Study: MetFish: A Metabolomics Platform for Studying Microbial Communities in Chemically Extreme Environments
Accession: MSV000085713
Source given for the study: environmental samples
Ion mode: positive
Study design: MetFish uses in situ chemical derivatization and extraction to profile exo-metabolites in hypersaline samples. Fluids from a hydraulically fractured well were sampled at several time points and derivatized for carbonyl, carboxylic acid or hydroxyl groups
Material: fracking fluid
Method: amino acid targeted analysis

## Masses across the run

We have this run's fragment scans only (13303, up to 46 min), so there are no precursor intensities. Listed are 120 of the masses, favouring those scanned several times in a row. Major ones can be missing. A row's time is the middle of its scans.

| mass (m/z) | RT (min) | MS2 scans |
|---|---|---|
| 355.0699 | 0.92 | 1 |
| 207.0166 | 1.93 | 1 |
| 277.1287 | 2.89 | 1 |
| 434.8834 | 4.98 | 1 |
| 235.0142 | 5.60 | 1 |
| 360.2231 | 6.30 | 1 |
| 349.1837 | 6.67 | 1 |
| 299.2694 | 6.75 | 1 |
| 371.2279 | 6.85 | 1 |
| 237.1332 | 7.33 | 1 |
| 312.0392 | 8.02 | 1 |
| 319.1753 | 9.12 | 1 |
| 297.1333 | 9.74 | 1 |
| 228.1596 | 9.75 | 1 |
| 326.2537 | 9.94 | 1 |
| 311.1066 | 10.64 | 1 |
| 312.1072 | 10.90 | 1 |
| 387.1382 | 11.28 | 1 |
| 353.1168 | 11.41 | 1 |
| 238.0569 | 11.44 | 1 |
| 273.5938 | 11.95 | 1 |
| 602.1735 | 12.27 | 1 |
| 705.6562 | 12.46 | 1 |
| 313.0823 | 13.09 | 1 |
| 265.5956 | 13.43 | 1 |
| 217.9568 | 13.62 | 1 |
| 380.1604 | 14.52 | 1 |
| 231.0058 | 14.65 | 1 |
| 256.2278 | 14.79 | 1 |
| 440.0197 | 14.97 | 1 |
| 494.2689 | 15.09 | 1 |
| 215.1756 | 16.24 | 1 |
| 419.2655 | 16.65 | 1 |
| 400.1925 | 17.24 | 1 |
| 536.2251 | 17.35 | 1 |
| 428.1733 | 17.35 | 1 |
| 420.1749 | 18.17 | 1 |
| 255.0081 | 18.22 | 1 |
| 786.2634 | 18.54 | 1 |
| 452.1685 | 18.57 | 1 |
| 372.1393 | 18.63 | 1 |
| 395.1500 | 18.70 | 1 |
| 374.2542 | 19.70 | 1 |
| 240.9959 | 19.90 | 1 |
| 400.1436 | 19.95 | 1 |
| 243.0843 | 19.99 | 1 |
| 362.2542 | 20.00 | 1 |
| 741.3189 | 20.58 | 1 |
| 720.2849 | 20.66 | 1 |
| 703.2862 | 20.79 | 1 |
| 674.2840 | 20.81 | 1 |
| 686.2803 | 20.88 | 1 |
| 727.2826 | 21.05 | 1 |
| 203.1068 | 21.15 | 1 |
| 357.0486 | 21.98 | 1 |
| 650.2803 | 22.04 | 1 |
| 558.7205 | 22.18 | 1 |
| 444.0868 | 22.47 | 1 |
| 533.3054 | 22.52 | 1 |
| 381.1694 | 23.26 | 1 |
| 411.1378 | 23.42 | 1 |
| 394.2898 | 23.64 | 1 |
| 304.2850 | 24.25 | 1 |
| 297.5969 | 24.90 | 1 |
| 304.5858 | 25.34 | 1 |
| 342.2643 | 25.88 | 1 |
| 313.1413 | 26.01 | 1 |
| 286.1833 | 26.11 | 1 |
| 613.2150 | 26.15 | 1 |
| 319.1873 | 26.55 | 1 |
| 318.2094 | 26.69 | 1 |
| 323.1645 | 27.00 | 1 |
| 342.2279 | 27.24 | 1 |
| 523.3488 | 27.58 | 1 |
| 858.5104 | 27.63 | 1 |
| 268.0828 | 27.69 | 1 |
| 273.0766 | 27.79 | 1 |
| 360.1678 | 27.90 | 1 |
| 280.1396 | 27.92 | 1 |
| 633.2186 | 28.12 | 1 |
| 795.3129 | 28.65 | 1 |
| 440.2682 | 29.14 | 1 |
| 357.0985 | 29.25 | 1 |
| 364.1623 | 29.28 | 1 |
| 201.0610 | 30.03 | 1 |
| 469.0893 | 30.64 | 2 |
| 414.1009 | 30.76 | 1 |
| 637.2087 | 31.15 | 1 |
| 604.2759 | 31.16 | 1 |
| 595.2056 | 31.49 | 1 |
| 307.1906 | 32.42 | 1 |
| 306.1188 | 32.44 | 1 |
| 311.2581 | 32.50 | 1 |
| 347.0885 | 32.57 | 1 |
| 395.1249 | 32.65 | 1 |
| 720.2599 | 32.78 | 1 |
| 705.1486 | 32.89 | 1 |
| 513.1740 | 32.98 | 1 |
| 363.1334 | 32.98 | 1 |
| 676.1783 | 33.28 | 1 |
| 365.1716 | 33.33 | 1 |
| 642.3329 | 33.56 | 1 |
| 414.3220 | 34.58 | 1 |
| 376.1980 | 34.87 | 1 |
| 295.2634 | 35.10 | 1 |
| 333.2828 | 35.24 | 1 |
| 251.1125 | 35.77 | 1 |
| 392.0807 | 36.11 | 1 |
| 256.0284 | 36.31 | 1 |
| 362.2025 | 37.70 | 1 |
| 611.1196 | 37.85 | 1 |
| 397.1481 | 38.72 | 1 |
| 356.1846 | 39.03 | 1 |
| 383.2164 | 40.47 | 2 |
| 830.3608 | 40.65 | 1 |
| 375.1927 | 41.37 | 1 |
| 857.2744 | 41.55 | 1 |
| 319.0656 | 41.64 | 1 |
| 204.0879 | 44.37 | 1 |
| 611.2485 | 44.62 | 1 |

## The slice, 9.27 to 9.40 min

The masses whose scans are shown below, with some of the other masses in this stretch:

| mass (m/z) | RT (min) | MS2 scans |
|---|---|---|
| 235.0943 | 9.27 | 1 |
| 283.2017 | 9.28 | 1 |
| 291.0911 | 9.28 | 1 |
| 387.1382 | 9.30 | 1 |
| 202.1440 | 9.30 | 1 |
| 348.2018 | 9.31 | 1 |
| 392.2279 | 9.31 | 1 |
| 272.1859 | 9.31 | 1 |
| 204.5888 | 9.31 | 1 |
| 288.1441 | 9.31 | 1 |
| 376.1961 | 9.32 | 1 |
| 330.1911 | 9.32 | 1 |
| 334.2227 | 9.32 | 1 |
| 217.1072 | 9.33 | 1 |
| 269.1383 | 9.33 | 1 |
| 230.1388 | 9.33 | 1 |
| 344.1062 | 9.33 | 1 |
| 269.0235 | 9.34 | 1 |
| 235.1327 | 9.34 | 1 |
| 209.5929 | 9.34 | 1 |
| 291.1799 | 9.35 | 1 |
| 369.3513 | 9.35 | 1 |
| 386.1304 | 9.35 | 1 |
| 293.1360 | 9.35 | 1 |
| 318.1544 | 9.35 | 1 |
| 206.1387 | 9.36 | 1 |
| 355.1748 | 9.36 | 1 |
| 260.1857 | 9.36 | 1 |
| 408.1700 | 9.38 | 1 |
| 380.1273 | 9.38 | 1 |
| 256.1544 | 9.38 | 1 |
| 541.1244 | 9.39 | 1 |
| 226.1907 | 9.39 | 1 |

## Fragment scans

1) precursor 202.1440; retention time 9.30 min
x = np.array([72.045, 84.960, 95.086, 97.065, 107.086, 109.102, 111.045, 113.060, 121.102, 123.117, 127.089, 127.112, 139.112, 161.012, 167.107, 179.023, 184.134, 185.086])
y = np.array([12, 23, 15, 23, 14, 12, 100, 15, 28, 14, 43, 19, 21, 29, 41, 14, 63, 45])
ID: The ion is C10H20NO3+. Confidence 0.98.
Annotated peaks:
95.086 = C7H11+
97.065 = C6H9O+
107.086 = C8H11+
109.102 = C8H13+ (loss of C2H7NO3)
111.045 = C6H7O2+
113.060 = C6H9O2+ (loss of C4H11NO)
121.102 = C9H13+
123.117 = C9H15+ (loss of CH5NO3)
127.112 = C8H15O+ (loss of C2H5NO2)
139.112 = C9H15O+ (loss of CH5NO2)
167.107 = C10H15O2+ (loss of H2O + NH3)
184.134 = C10H18NO2+ (loss of H2O)

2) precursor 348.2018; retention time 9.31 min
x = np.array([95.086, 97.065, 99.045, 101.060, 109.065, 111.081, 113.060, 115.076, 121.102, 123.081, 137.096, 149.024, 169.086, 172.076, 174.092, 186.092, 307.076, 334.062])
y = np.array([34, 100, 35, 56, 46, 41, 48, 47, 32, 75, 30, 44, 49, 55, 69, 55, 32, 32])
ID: The ion is C16H30NO7+. Confidence 0.93.
Annotated peaks:
95.086 = C7H11+
97.065 = C6H9O+
99.045 = C5H7O2+
101.060 = C5H9O2+
109.065 = C7H9O+
111.081 = C7H11O+
113.060 = C6H9O2+
115.076 = C6H11O2+
121.102 = C9H13+
123.081 = C8H11O+
137.096 = C9H13O+
149.024 = C8H5O3+
169.086 = C9H13O3+
172.076 = C11H10NO+
186.092 = C12H12NO+

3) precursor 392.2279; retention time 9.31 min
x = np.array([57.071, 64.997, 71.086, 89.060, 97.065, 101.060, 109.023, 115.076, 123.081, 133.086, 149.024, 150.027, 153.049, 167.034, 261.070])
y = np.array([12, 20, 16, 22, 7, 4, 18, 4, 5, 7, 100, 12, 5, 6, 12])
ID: Ion formula probably C18H34NO8+. Confidence 0.54.
Annotated peaks:
57.071 = C4H9+
71.086 = C5H11+
89.060 = C4H9O2+
97.065 = C6H9O+
101.060 = C5H9O2+
115.076 = C6H11O2+
123.081 = C8H11O+
133.086 = C6H13O3+
149.024 = C8H5O3+
167.034 = C8H7O4+

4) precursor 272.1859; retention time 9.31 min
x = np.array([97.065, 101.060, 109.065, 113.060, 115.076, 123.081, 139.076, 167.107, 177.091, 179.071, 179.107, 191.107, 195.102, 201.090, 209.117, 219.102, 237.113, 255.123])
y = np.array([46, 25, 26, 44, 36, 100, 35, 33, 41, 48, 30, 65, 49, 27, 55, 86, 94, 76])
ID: Ion formula probably C14H26NO4+. This spectrum alone may not be enough to confirm it. Confidence 0.60.
Annotated peaks:
97.065 = C6H9O+
101.060 = C5H9O2+
109.065 = C7H9O+
113.060 = C6H9O2+
115.076 = C6H11O2+
123.081 = C8H11O+
139.076 = C8H11O2+
167.107 = C10H15O2+
177.091 = C11H13O2+
179.107 = C11H15O2+
191.107 = C12H15O2+
195.102 = C11H15O3+
209.117 = C12H17O3+

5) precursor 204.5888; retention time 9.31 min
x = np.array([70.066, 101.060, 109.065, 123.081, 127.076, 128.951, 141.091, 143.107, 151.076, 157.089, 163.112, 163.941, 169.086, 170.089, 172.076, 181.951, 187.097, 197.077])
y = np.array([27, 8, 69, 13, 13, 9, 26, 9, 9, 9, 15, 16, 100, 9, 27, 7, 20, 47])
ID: No formula scored well. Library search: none.

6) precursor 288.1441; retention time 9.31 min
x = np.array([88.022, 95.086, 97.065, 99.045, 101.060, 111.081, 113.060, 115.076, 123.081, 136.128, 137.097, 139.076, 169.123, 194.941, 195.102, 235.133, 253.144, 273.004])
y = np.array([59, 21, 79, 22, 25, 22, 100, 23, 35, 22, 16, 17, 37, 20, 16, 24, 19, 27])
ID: Small ions: 137.097 C9H13O+, 123.081 C8H11O+, 115.076 C6H11O2+, 113.060 C6H9O2+, 111.081 C7H11O+, 101.060 C5H9O2+, 99.045 C5H7O2+, 97.065 C6H9O+, 95.086 C7H11+. No formula scored well. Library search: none.

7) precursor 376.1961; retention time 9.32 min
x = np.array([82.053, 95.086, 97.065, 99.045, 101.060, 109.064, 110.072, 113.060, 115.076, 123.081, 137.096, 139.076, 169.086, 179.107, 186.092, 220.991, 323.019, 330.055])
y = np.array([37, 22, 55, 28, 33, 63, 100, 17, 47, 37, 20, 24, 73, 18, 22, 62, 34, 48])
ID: Small ions: 123.081 C8H11O+, 115.076 C6H11O2+, 113.060 C6H9O2+, 110.072 C5H8N3+, 101.060 C5H9O2+, 99.045 C5H7O2+, 97.065 C6H9O+, 95.086 C7H11+. Possible markers: 110.072 (histidine immonium). No formula scored well. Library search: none.

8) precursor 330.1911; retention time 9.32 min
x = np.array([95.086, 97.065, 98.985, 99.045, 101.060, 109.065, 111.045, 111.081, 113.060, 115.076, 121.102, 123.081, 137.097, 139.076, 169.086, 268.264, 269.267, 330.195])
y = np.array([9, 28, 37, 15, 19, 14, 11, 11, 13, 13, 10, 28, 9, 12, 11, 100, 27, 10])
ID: Ion C16H28NO6+, likely [M+NH4]+ of C16H24O6; structure open. Confidence 0.95.
Annotated peaks:
95.086 = C7H11+
97.065 = C6H9O+
99.045 = C5H7O2+
101.060 = C5H9O2+
109.065 = C7H9O+
111.045 = C6H7O2+
111.081 = C7H11O+
113.060 = C6H9O2+
115.076 = C6H11O2+
121.102 = C9H13+
123.081 = C8H11O+
137.097 = C9H13O+
139.076 = C8H11O2+
169.086 = C9H13O3+
330.195 = C16H28NO6+ (precursor)

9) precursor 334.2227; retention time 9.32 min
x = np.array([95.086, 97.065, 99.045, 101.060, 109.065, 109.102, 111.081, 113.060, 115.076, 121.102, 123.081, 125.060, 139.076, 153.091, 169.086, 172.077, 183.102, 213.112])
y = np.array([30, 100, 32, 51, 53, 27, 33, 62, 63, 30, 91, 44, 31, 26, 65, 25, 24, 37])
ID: Ion formula probably C16H32NO6+. Confidence 0.80.
Annotated peaks:
95.086 = C7H11+
97.065 = C6H9O+
99.045 = C5H7O2+
101.060 = C5H9O2+
109.065 = C7H9O+
109.102 = C8H13+
111.081 = C7H11O+
113.060 = C6H9O2+
115.076 = C6H11O2+
121.102 = C9H13+
123.081 = C8H11O+
125.060 = C7H9O2+
139.076 = C8H11O2+
153.091 = C9H13O2+
169.086 = C9H13O3+
172.077 = C11H10NO+
183.102 = C10H15O3+

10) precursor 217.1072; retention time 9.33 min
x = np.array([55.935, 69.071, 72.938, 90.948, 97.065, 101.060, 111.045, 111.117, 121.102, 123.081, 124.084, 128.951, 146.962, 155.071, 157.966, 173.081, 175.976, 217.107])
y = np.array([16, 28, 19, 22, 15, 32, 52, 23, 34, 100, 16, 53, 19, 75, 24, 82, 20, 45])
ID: Ion formula probably C10H17O5+. Confidence 0.54.
Candidates for C10H16O5 [M+H]+, with the chance of each:
43% Lactone G (AA-DEG), O=C1CCCCC(=O)OCCOCCO1
57% other
Annotated peaks:
69.071 = C5H9+
97.065 = C6H9O+
101.060 = C5H9O2+
111.045 = C6H7O2+
111.117 = C8H15+
121.102 = C9H13+ (loss of CH4O5)
123.081 = C8H11O+ (loss of C2H6O4)
155.071 = C8H11O3+ (loss of C2H6O2)
173.081 = C8H13O4+ (loss of C2H4O)
217.107 = C10H17O5+ (precursor)

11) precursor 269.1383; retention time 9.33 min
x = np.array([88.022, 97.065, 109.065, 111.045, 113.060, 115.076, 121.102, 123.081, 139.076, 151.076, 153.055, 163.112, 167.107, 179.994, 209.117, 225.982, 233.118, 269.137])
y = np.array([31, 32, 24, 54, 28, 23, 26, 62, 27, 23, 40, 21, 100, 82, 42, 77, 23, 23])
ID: Ion formula probably C14H21O5+. This ion alone may not settle the call. Confidence 0.69.
Annotated peaks:
97.065 = C6H9O+
109.065 = C7H9O+
111.045 = C6H7O2+
113.060 = C6H9O2+
115.076 = C6H11O2+
121.102 = C9H13+
123.081 = C8H11O+
139.076 = C8H11O2+
151.076 = C9H11O2+
153.055 = C8H9O3+
163.112 = C11H15O+
167.107 = C10H15O2+
209.117 = C12H17O3+ (loss of C2H4O2)
233.118 = C14H17O3+ (loss of 2 H2O)
269.137 = C14H21O5+ (precursor)

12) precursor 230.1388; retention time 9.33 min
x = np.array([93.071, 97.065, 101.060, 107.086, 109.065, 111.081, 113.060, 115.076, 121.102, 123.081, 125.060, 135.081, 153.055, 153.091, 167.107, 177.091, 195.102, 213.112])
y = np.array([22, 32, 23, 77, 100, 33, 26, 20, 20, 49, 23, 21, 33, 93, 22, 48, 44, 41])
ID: The ion is C11H20NO4+. Confidence 1.00.
Annotated peaks:
93.071 = C7H9+
97.065 = C6H9O+
101.060 = C5H9O2+
107.086 = C8H11+
109.065 = C7H9O+
111.081 = C7H11O+
113.060 = C6H9O2+
115.076 = C6H11O2+
121.102 = C9H13+
123.081 = C8H11O+
125.060 = C7H9O2+
135.081 = C9H11O+
153.055 = C8H9O3+
153.091 = C9H13O2+ (loss of C2H7NO2)
167.107 = C10H15O2+ (loss of CH5NO2)
177.091 = C11H13O2+ (loss of 2 H2O + NH3)
195.102 = C11H15O3+ (loss of H2O + NH3)
213.112 = C11H17O4+ (loss of NH3)

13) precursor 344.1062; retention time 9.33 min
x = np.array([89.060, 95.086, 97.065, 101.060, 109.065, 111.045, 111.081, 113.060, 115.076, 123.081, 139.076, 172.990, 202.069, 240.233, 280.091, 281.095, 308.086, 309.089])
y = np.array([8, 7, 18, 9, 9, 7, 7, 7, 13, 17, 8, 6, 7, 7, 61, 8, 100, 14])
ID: Losses from the precursor: 2 H2O to 308.086, CH2O2 + H2O to 280.091. Small ions: 123.081 C8H11O+, 115.076 C6H11O2+, 113.060 C6H9O2+, 111.081 C7H11O+, 111.045 C6H7O2+, 109.065 C7H9O+, 101.060 C5H9O2+, 97.065 C6H9O+, 95.086 C7H11+, 89.060 C4H9O2+. Candidate ion formulas, none certain: C17H18N3O3S+, score 0.30. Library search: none.

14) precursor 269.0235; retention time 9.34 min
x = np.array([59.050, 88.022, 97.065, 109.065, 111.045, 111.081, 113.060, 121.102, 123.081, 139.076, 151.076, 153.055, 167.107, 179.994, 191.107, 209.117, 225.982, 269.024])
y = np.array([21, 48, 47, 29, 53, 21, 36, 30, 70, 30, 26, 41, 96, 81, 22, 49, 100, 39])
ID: Small ions: 111.045 C6H7O2+, 59.050 C3H7O+. No formula scored well. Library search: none.

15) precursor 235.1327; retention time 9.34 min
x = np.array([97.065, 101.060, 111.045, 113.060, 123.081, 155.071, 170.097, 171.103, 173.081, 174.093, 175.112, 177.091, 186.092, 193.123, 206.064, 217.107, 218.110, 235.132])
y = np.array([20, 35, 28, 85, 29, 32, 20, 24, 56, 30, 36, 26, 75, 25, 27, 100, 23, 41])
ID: Losses from the precursor: C2H2O to 193.123, C2H4O2 to 175.112. Small ions: 155.071 C8H11O3+, 123.081 C8H11O+, 113.060 C6H9O2+, 111.045 C6H7O2+, 101.060 C5H9O2+, 97.065 C6H9O+. No formula scored well. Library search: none.

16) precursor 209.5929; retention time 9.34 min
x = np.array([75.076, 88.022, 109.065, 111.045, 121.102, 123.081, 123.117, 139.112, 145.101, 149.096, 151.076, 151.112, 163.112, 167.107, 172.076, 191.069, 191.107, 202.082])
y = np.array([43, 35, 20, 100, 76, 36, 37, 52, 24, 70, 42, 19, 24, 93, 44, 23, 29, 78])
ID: No formula scored well. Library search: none.

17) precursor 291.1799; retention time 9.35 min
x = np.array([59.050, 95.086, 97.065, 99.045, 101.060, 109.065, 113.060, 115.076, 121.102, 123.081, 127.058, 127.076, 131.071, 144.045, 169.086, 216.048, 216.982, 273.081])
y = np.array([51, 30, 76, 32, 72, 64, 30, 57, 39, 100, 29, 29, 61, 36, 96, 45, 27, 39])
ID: Small ions: 123.081 C8H11O+, 121.102 C9H13+, 115.076 C6H11O2+, 113.060 C6H9O2+, 109.065 C7H9O+, 101.060 C5H9O2+, 99.045 C5H7O2+, 97.065 C6H9O+, 95.086 C7H11+, 59.050 C3H7O+. Candidate ion formulas, none certain: C14H27O6+, score 0.14. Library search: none.

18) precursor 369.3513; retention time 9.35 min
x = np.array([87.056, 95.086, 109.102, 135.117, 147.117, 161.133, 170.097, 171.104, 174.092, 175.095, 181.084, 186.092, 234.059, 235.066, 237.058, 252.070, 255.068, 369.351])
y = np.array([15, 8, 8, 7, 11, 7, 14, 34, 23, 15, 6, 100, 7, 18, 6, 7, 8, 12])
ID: Small ions: 161.133 C12H17+, 147.117 C11H15+, 135.117 C10H15+, 109.102 C8H13+, 95.086 C7H11+, 87.056 C3H7N2O+. No formula scored well. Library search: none.

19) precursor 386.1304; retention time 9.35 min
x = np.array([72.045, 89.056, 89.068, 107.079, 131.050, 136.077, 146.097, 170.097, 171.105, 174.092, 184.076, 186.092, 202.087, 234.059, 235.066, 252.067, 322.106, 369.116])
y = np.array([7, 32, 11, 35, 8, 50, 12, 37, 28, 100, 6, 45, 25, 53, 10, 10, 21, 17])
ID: Small ions: 146.097 C10H12N+, 136.077 C8H10NO+, 72.045 C3H6NO+. Possible markers: 136.077 (tyrosine immonium). No formula scored well. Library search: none.

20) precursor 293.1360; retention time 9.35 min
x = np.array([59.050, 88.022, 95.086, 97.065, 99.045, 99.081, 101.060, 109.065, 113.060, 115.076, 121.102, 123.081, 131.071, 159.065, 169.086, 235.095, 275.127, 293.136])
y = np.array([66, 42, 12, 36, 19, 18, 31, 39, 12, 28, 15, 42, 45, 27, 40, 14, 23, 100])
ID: Ion formula probably C14H22NaO5+. Confidence 0.54.
Annotated peaks:
59.050 = C3H7O+
95.086 = C7H11+
97.065 = C6H9O+
99.045 = C5H7O2+
99.081 = C6H11O+
101.060 = C5H9O2+
109.065 = C7H9O+
113.060 = C6H9O2+
115.076 = C6H11O2+
121.102 = C9H13+
123.081 = C8H11O+
131.071 = C6H11O3+
159.065 = C7H11O4+
169.086 = C9H13O3+
235.095 = C11H16NaO4+ (loss of C3H6O)
275.127 = C14H20NaO4+ (loss of H2O)
293.136 = C14H22NaO5+ (precursor)

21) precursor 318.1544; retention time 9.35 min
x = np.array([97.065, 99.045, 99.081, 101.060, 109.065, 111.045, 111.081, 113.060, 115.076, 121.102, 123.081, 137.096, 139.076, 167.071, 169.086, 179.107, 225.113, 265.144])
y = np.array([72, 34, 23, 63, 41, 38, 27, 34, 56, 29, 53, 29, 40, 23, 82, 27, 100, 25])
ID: Losses from the precursor: C8H13NO5 to 115.076. Candidate ion formulas, none certain: C14H24NO7+, score 0.70. Top candidate: [M+NH4]+ of C14H20O7. Assuming C14H24NO7+: assigned product ions: 225.113 C12H17O4+, 179.107 C11H15O2+, 169.086 C9H13O3+, 167.071 C9H11O3+, 139.076 C8H11O2+, 137.096 C9H13O+, 123.081 C8H11O+, 121.102 C9H13+, 115.076 C6H11O2+, 113.060 C6H9O2+, 111.081 C7H11O+, 111.045 C6H7O2+, 109.065 C7H9O+, 101.060 C5H9O2+, 99.081 C6H11O+, 99.045 C5H7O2+, 97.065 C6H9O+. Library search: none.

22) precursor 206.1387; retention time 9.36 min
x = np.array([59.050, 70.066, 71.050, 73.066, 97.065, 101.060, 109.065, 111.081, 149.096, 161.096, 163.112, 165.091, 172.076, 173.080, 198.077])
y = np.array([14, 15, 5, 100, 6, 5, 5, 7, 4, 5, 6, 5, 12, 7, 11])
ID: The ion is C9H20NO4+. Confidence 0.91.
Annotated peaks:
59.050 = C3H7O+
70.066 = C4H8N+
71.050 = C4H7O+
73.066 = C4H9O+
97.065 = C6H9O+
101.060 = C5H9O2+
109.065 = C7H9O+
111.081 = C7H11O+

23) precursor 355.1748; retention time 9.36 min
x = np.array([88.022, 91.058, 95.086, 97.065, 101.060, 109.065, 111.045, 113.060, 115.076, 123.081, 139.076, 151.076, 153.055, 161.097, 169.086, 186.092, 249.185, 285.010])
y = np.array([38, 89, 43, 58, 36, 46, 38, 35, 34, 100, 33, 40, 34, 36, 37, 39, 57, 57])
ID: Small ions: 123.081 C8H11O+, 115.076 C6H11O2+, 113.060 C6H9O2+, 111.045 C6H7O2+, 109.065 C7H9O+, 101.060 C5H9O2+, 97.065 C6H9O+, 95.086 C7H11+. No formula scored well. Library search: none.

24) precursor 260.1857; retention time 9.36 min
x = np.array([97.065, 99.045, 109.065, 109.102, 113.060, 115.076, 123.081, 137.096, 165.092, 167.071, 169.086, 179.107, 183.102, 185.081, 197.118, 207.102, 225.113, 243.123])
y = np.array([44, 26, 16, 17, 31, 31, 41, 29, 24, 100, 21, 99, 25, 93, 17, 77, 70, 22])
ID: Ion C13H26NO4+, likely [M+NH4]+ of C13H22O4; structure open. Confidence 0.85.
Annotated peaks:
97.065 = C6H9O+
99.045 = C5H7O2+
109.065 = C7H9O+
109.102 = C8H13+
113.060 = C6H9O2+
115.076 = C6H11O2+
123.081 = C8H11O+
137.096 = C9H13O+
165.092 = C10H13O2+
179.107 = C11H15O2+
183.102 = C10H15O3+
197.118 = C11H17O3+

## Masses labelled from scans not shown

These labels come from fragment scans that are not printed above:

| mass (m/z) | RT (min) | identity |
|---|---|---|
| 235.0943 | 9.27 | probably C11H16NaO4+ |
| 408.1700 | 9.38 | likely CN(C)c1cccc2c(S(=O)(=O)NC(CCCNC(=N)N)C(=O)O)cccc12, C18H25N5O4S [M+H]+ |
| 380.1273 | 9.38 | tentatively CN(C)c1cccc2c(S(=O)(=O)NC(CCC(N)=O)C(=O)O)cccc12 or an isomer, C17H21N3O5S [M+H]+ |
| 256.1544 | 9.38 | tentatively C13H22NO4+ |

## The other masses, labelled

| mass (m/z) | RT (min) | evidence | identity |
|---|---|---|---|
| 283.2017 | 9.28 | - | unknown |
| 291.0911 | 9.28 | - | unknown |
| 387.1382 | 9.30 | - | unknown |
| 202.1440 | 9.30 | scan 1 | C10H20NO3+ |
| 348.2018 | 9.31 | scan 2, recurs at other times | C16H30NO7+ (perhaps background, or a peak's tail) |
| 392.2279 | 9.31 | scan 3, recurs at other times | tentatively C18H34NO8+ (perhaps background, or a peak's tail) |
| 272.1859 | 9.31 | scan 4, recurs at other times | tentatively C14H26NO4+ (perhaps background, or a peak's tail) |
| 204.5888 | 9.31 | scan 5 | unknown |
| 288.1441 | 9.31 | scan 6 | unknown |
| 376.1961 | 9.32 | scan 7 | unknown |
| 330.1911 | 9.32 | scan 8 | probably C16H24O6 [M+NH4]+ |
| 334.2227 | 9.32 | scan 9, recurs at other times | tentatively C16H32NO6+ (perhaps background, or a peak's tail) |
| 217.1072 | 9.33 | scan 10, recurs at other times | tentatively C10H17O5+ (perhaps background, or a peak's tail) |
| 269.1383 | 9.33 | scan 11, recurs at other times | tentatively C14H21O5+ (perhaps background, or a peak's tail) |
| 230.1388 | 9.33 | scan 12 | C11H20NO4+ |
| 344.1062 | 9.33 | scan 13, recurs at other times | unknown (perhaps background, or a peak's tail) |
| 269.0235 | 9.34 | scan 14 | unknown |
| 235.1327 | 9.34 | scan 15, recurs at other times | unknown (perhaps background, or a peak's tail) |
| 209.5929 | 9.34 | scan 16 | unknown |
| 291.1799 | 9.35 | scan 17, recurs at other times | unknown (perhaps background, or a peak's tail) |
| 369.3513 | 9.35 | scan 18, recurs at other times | unknown (perhaps background, or a peak's tail) |
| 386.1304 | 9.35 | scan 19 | unknown |
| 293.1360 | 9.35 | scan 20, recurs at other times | tentatively C14H22NaO5+ (perhaps background, or a peak's tail) |
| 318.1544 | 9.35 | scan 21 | unknown |
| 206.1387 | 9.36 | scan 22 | C9H20NO4+ |
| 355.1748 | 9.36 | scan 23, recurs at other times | unknown (perhaps background, or a peak's tail) |
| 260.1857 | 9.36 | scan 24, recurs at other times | probably C13H22O4 [M+NH4]+ (perhaps background, or a peak's tail) |
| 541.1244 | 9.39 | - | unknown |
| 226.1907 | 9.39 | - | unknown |